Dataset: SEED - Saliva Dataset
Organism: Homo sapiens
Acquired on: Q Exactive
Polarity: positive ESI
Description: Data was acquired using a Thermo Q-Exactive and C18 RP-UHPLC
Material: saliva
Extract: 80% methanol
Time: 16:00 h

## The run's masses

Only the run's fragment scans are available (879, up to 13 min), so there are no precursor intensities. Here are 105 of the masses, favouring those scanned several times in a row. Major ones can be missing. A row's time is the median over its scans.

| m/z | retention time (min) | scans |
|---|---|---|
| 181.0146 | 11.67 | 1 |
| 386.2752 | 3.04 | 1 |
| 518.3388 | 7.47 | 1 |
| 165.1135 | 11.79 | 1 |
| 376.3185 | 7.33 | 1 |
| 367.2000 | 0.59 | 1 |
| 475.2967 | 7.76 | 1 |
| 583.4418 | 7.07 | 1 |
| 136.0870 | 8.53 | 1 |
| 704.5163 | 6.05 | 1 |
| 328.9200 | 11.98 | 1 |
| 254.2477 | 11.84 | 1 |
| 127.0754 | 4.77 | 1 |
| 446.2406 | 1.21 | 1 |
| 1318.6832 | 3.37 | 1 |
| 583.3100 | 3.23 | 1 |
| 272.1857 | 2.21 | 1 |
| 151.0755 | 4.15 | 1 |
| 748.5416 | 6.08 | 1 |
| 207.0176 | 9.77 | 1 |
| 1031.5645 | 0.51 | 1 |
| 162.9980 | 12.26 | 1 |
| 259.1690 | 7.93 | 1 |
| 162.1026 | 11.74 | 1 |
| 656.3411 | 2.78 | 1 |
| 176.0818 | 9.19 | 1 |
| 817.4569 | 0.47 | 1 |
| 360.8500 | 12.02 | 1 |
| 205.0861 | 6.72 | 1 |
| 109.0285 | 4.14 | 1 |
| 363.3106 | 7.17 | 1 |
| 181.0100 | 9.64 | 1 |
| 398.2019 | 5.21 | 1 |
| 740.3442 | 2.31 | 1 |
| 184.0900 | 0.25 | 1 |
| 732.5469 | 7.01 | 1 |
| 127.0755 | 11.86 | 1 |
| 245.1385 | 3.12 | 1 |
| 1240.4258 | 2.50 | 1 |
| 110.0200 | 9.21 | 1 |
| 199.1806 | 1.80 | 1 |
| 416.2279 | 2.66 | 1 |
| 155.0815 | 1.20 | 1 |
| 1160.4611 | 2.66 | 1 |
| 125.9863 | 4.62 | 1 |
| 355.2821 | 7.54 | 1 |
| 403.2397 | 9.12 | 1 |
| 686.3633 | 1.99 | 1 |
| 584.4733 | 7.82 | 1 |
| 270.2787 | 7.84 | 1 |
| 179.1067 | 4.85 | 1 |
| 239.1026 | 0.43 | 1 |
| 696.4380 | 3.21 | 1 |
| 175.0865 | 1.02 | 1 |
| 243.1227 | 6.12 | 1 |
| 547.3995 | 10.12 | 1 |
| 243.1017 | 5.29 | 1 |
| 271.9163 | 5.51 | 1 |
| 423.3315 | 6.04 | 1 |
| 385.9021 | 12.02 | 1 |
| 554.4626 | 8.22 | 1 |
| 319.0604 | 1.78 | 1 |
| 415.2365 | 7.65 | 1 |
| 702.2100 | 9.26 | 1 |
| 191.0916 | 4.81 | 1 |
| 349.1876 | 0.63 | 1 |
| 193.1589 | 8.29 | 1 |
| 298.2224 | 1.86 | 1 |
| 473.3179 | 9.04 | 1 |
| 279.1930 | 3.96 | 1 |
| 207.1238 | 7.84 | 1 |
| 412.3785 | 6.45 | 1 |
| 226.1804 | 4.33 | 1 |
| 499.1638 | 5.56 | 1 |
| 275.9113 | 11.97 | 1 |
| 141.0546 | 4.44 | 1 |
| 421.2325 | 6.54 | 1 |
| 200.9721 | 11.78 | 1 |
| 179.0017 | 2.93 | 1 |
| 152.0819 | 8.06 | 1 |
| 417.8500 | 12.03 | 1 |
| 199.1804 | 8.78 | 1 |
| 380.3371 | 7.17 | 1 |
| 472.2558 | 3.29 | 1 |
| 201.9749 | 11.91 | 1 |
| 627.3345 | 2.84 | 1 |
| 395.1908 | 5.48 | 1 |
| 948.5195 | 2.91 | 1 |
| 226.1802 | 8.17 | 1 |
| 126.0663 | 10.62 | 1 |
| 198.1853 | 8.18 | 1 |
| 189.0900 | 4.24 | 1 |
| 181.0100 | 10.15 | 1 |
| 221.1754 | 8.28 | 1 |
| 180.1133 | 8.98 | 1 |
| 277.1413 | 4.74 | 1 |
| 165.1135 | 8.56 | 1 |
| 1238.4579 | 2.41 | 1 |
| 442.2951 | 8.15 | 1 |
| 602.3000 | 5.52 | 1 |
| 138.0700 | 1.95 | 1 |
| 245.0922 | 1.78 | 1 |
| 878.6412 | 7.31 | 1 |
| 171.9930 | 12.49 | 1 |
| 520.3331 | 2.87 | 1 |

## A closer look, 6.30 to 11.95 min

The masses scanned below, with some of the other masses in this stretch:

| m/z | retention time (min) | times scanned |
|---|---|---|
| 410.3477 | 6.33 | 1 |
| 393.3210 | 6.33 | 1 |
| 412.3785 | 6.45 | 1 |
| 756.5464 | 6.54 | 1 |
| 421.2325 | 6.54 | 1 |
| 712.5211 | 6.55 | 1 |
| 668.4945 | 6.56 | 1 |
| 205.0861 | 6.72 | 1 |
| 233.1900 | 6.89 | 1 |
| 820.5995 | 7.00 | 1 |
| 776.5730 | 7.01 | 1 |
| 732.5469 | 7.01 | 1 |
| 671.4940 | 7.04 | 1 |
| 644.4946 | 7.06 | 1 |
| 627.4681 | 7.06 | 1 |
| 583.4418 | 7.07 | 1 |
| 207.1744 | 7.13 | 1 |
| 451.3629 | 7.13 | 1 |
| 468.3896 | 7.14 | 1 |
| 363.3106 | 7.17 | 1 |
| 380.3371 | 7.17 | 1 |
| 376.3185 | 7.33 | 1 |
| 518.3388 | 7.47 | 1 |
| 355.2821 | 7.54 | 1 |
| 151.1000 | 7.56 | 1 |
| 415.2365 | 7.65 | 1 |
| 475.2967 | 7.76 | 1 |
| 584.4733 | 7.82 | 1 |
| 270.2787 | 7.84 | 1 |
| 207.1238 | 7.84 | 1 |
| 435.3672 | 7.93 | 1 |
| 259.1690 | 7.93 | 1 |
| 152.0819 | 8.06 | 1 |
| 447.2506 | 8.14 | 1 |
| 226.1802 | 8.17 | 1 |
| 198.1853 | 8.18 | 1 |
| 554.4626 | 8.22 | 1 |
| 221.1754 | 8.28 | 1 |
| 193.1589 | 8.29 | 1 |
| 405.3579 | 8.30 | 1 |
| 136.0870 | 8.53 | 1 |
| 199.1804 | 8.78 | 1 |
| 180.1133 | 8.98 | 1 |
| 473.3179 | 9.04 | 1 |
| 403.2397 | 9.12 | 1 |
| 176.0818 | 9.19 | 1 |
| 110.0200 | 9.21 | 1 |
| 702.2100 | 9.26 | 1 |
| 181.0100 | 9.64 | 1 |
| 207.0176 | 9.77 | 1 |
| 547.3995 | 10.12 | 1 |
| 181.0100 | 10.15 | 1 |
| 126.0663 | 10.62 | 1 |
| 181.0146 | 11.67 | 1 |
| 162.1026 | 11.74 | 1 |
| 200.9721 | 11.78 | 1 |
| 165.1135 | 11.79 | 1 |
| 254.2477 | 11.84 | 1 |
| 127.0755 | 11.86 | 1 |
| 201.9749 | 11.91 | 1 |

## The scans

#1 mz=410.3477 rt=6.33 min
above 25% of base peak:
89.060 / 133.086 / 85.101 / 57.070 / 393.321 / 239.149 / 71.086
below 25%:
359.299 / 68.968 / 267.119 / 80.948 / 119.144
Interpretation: [M+NH4]+ of C21H44O6; a weak lead is 2-[2-[2-[2-(2-undecoxyethoxy)ethoxy]ethoxy]ethoxy]ethanol, CCCCCCCCCCCOCCOCCOCCOCCOCCO or something close to it. (p = 0.57).
Peak assignments:
  57.070: C4H9+
  71.086: C5H11+
  85.101: C6H13+
  239.149: C10H23O6+
  393.321: C21H45O6+ (loss of NH3)

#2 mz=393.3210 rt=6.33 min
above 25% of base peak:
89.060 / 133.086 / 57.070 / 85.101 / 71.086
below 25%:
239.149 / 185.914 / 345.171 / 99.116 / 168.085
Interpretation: Comes out with scan 1, and the two masses fit one molecule, C21H44O6, as [M+NH4]+ there and [M+H]+ here. That would make the ion C21H45O6+.
Peak assignments:
  57.070: C4H9+
  71.086: C5H11+
  85.101: C6H13+
  99.116: C7H15+
  239.149: C10H23O6+

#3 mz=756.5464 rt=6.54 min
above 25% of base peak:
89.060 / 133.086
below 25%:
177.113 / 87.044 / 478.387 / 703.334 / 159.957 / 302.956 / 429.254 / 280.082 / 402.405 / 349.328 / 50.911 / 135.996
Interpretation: Composition C38H78NO13+; not identified further. (p = 0.97).
Peak assignments:
  87.044: C4H7O2+
  89.060: C4H9O2+
  133.086: C6H13O3+
  177.113: C8H17O4+
  280.082: C13H14NO6+

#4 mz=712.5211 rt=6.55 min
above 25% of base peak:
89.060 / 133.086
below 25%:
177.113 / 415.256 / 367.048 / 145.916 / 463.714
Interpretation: Ion C36H74NO12+, likely [M+NH4]+ of C36H70O12; structure open. (p = 0.90). Likely class: Fatty Acyls.
Structure candidates for C36H70O12 [M+NH4]+, most likely first:
  CCCCCCC(O)CC=CCCCCCCCC(=O)OCCOCCOCCOCCOCCOCCOCCOCCOCCO (in silico), p=11%
  CCCCCCC(CC=CCCCCCCCC(=O)O)OCCOCCOCCOCCOCCOCCOCCOCCOCCO (in silico), p=3%
  other, p=86%
Peak assignments:
  89.060: C4H9O2+
  133.086: C6H13O3+
  177.113: C8H17O4+
  415.256: C18H39O10+

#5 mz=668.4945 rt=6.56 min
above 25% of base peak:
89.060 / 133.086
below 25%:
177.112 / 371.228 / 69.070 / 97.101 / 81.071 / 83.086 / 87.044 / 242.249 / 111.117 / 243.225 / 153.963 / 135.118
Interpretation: Ion C34H70NO11+, likely [M+NH4]+ of C34H66O11; structure open. (p = 0.82).
Peak assignments:
  69.070: C5H9+
  81.071: C6H9+
  83.086: C6H11+
  89.060: C4H9O2+
  97.101: C7H13+
  133.086: C6H13O3+
  177.112: C8H17O4+
  371.228: C16H35O9+

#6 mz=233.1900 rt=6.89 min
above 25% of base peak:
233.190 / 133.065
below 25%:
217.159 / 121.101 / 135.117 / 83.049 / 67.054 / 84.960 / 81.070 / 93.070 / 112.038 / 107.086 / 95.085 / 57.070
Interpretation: Composition C16H25O+; not identified further. (p = 1.00).
Peak assignments:
  57.070: C4H9+
  67.054: C5H7+
  81.070: C6H9+
  83.049: C5H7O+
  93.070: C7H9+
  95.085: C7H11+
  107.086: C8H11+
  121.101: C9H13+
  133.065: C9H9O+
  135.117: C10H15+ (loss of C6H10O)
  217.159: C15H21O+ (loss of CH4)
  233.190: precursor

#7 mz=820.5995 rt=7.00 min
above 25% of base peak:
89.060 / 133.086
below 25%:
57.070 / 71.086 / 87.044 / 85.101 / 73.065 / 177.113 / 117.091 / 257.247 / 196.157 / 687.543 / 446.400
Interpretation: Ion C40H86NO15+, likely [M+NH4]+ of C40H82O15; structure open. (p = 0.87).
Peak assignments:
  57.070: C4H9+
  71.086: C5H11+
  73.065: C4H9O+
  85.101: C6H13+
  87.044: C4H7O2+
  89.060: C4H9O2+
  117.091: C6H13O2+
  133.086: C6H13O3+
  177.113: C8H17O4+

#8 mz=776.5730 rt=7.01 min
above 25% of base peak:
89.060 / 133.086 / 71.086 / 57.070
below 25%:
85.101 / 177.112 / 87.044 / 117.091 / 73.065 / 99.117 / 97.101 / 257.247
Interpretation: Ion C38H82NO14+, likely [M+NH4]+ of C38H78O14; structure open. (p = 0.93). Likely class: Organooxygen compounds.
Structure candidates for C38H78O14 [M+NH4]+, most likely first:
  CCCCCCCCCCCCOCCOCCOCCOCCOCCOCCOCCOCCOCCOCCOCCOCCOCCO, p=47%
  other, p=53%
Peak assignments:
  57.070: C4H9+
  71.086: C5H11+
  73.065: C4H9O+
  85.101: C6H13+
  87.044: C4H7O2+
  89.060: C4H9O2+
  97.101: C7H13+
  99.117: C7H15+
  117.091: C6H13O2+
  133.086: C6H13O3+
  177.112: C8H17O4+

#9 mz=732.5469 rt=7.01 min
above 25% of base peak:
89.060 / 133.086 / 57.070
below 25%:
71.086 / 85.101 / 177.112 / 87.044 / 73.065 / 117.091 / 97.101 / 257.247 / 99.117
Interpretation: Ion C36H78NO13+, likely [M+NH4]+ of C36H74O13; structure open. (p = 0.91). Likely class: Organooxygen compounds.
Structure candidates for C36H74O13 [M+NH4]+, most likely first:
  CCCCCCCCCCCCOCCOCCOCCOCCOCCOCCOCCOCCOCCOCCOCCOCCO, p=46%
  other, p=54%
Peak assignments:
  57.070: C4H9+
  71.086: C5H11+
  73.065: C4H9O+
  85.101: C6H13+
  87.044: C4H7O2+
  89.060: C4H9O2+
  117.091: C6H13O2+
  133.086: C6H13O3+
  177.112: C8H17O4+

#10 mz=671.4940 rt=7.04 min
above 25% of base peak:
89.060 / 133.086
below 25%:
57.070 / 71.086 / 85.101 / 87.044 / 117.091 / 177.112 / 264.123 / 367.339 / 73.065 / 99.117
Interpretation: [M+H]+ of C34H70O12; a weak lead is CCCCCCCCCCCCOCCOCCOCCOCCOCCOCCOCCOCCOCCOCCOCCO or something close to it. (p = 0.53).
Peak assignments:
  57.070: C4H9+
  71.086: C5H11+
  85.101: C6H13+
  87.044: C4H7O2+
  89.060: C4H9O2+
  117.091: C6H13O2+
  133.086: C6H13O3+
  177.112: C8H17O4+

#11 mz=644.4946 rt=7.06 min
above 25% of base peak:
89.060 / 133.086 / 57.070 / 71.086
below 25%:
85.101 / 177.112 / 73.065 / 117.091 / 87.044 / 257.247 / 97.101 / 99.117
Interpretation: [M+NH4]+ of C32H66O11; a weak lead is CCCCCCCCCCCCOCCOCCOCCOCCOCCOCCOCCOCCOCCOCCO or something close to it. (p = 0.54). Likely class: Organooxygen compounds.
Peak assignments:
  57.070: C4H9+
  71.086: C5H11+
  73.065: C4H9O+
  85.101: C6H13+
  87.044: C4H7O2+
  89.060: C4H9O2+
  117.091: C6H13O2+
  133.086: C6H13O3+
  177.112: C8H17O4+
  257.247: C16H33O2+

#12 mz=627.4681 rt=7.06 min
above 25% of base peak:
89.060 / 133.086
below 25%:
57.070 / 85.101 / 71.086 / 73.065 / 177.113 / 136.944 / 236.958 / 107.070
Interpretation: Comes out with scan 11, and the two masses fit one molecule, C32H66O11, as [M+NH4]+ there and [M+H]+ here. So this ion is probably C32H67O11+.
Peak assignments:
  57.070: C4H9+
  71.086: C5H11+
  73.065: C4H9O+
  85.101: C6H13+
  89.060: C4H9O2+
  133.086: C6H13O3+
  177.113: C8H17O4+

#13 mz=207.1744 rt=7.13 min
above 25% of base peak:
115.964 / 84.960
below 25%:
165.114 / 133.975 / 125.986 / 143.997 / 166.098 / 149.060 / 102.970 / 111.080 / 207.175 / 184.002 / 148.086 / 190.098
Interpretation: Tentative composition C14H23O+. This spectrum alone may not be enough to confirm it. Much of the strong signal is not assigned to this ion.

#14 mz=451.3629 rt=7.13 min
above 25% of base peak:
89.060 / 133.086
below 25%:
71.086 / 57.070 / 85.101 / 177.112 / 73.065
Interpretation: Composition C24H51O7+; not identified further. (p = 1.00). Likely class: Organooxygen compounds.
Peak assignments:
  57.070: C4H9+
  71.086: C5H11+
  73.065: C4H9O+
  85.101: C6H13+

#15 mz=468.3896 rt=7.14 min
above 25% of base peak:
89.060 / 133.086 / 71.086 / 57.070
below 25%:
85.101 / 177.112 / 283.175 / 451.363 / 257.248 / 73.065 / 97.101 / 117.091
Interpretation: [M+NH4]+ of C24H50O7; a weak lead is Hexaethylene glycol monododecyl ether, CCCCCCCCCCCCOCCOCCOCCOCCOCCOCCO or something close to it. (p = 0.57). Likely class: Organooxygen compounds.
Peak assignments:
  57.070: C4H9+
  71.086: C5H11+
  73.065: C4H9O+
  85.101: C6H13+
  257.248: C16H33O2+
  283.175: C12H27O7+
  451.363: C24H51O7+ (loss of NH3)

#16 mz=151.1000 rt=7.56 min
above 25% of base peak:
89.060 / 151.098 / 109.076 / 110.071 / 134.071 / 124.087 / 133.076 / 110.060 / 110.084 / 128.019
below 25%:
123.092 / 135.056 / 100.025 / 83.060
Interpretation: Composition C7H11N4+; not identified further. (p = 0.90).
Peak assignments:
  83.060: C4H7N2+ (loss of C3H4N2)
  109.076: C6H9N2+ (loss of CH2N2)
  110.071: C5H8N3+ (loss of C2H3N)
  124.087: C6H10N3+ (loss of HCN)
  134.071: C7H8N3+ (loss of NH3)
  151.098: precursor

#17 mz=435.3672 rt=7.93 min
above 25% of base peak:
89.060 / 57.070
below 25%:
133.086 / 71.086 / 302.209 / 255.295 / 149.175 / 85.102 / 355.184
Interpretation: Ion C24H51O6+, likely [M+H]+ of C24H50O6; structure open. (p = 0.97).
Structure candidates for C24H50O6 [M+H]+, most likely first:
  CCCCCCCCCCCCCCOCCOCCOCCOCCOCCO, p=49%
  other, p=51%
Peak assignments:
  57.070: C4H9+
  71.086: C5H11+
  85.102: C6H13+

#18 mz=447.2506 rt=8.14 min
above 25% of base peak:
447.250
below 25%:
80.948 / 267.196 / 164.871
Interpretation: Composition C27H36NaO4+; not identified further. This ion alone may not settle the call.

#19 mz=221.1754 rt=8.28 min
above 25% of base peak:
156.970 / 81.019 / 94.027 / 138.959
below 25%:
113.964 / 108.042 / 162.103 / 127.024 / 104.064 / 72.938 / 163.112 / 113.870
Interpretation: By mass alone: 162.103 C9H12N3+.

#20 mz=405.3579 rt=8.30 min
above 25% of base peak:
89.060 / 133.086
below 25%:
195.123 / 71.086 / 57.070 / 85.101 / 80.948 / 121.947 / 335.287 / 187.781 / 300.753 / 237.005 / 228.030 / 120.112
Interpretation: Ion C23H49O5+, likely [M+H]+ of C23H48O5; structure open. (p = 0.94). Likely class: Organooxygen compounds.
Peak assignments:
  57.070: C4H9+
  71.086: C5H11+
  85.101: C6H13+
  195.123: C8H19O5+

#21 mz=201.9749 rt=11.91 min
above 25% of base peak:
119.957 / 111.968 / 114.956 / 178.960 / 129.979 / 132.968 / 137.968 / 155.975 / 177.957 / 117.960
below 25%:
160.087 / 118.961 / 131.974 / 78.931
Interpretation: Likely inorganic or metal-containing ion. (p = 0.80)

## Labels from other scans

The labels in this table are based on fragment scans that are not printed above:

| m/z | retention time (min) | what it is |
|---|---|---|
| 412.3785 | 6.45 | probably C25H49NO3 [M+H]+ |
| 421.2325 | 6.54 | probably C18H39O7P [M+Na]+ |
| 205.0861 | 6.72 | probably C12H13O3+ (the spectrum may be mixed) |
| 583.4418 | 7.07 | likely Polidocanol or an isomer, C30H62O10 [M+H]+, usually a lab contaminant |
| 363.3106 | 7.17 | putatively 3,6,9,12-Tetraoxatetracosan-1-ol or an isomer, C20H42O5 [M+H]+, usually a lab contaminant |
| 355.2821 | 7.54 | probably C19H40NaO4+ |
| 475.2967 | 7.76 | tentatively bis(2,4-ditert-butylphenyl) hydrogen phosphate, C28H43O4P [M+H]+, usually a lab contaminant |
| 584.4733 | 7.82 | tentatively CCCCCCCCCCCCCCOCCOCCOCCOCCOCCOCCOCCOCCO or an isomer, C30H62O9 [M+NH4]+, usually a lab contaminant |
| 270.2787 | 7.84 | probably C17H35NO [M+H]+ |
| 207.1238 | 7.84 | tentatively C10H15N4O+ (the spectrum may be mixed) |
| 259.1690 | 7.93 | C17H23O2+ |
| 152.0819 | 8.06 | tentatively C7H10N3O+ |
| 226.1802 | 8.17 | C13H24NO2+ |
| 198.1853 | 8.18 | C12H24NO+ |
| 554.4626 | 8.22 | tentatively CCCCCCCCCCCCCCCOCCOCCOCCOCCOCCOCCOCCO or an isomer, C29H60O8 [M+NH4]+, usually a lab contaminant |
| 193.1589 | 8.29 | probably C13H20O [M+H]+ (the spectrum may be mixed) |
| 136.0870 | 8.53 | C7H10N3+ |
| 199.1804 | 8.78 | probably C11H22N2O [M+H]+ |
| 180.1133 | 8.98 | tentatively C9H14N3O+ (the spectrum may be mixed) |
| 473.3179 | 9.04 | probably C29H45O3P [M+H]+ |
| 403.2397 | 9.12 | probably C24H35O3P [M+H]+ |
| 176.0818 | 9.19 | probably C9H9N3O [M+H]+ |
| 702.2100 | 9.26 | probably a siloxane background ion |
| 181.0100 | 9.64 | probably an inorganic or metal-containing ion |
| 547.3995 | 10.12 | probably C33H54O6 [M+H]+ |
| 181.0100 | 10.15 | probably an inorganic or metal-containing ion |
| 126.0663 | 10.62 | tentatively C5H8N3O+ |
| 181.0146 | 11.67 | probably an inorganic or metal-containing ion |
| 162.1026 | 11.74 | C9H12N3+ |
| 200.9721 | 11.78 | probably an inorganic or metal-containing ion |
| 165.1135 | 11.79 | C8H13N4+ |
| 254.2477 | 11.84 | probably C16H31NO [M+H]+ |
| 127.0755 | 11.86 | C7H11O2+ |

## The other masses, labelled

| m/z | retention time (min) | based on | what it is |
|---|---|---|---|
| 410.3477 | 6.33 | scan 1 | tentatively 2-[2-[2-[2-(2-undecoxyethoxy)ethoxy]ethoxy]ethoxy]ethanol or an isomer, C21H44O6 [M+NH4]+, usually a lab contaminant |
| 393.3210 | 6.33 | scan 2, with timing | probably [M+H]+ of the molecule that gives 410.3477 (C21H44O6), usually a lab contaminant |
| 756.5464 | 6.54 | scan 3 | C38H78NO13+ |
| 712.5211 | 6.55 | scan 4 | probably C36H70O12 [M+NH4]+ |
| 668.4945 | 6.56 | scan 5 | probably C34H66O11 [M+NH4]+ |
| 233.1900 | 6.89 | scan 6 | C16H25O+ |
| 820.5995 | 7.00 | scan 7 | probably C40H82O15 [M+NH4]+ |
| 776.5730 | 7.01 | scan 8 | probably C38H78O14 [M+NH4]+ |
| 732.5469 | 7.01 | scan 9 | probably C36H74O13 [M+NH4]+ |
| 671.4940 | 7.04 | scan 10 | tentatively CCCCCCCCCCCCOCCOCCOCCOCCOCCOCCOCCOCCOCCOCCOCCO or an isomer, C34H70O12 [M+H]+, usually a lab contaminant |
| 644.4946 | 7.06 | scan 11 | tentatively CCCCCCCCCCCCOCCOCCOCCOCCOCCOCCOCCOCCOCCOCCO or an isomer, C32H66O11 [M+NH4]+, usually a lab contaminant |
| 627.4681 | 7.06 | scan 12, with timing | probably [M+H]+ of the molecule that gives 644.4946 (tentatively CCCCCCCCCCCCOCCOCCOCCOCCOCCOCCOCCOCCOCCOCCO or an isomer), usually a lab contaminant |
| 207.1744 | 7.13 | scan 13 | tentatively C14H23O+ (the spectrum may be mixed) |
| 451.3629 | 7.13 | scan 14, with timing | probably [M+H]+ of the molecule that gives 468.3896 (tentatively Hexaethylene glycol monododecyl ether or an isomer), usually a lab contaminant |
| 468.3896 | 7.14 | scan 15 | tentatively Hexaethylene glycol monododecyl ether or an isomer, C24H50O7 [M+NH4]+, usually a lab contaminant |
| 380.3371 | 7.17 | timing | probably [M+NH4]+ of the molecule that gives 363.3106 (putatively 3,6,9,12-Tetraoxatetracosan-1-ol or an isomer), usually a lab contaminant |
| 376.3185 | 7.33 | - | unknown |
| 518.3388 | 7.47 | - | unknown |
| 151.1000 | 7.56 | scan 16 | C7H11N4+ |
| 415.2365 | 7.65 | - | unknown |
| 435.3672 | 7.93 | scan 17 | probably C24H50O6 [M+H]+ |
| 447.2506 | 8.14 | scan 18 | probably C27H36NaO4+ |
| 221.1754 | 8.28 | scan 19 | unknown |
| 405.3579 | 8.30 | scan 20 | probably C23H48O5 [M+H]+ |
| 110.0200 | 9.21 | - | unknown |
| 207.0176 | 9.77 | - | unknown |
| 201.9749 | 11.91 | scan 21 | probably an inorganic or metal-containing ion |

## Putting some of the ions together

- At 6.33 min, 2 masses probably come from one molecule, tentatively 2-[2-[2-[2-(2-undecoxyethoxy)ethoxy]ethoxy]ethoxy]ethanol or an isomer (C21H44O6), usually a lab contaminant: 410.3477 [M+NH4]+ and 393.3210 [M+H]+.
- At 7.06 min, 2 masses probably come from one molecule, tentatively CCCCCCCCCCCCOCCOCCOCCOCCOCCOCCOCCOCCOCCOCCO or an isomer (C32H66O11), usually a lab contaminant: 644.4946 [M+NH4]+ and 627.4681 [M+H]+.
- At 7.14 min, 2 masses probably come from one molecule, tentatively Hexaethylene glycol monododecyl ether or an isomer (C24H50O7), usually a lab contaminant: 468.3896 [M+NH4]+ and 451.3629 [M+H]+.
- At 7.17 min, 2 masses probably come from one molecule, putatively 3,6,9,12-Tetraoxatetracosan-1-ol or an isomer (C20H42O5), usually a lab contaminant: 363.3106 [M+H]+ and 380.3371 [M+NH4]+.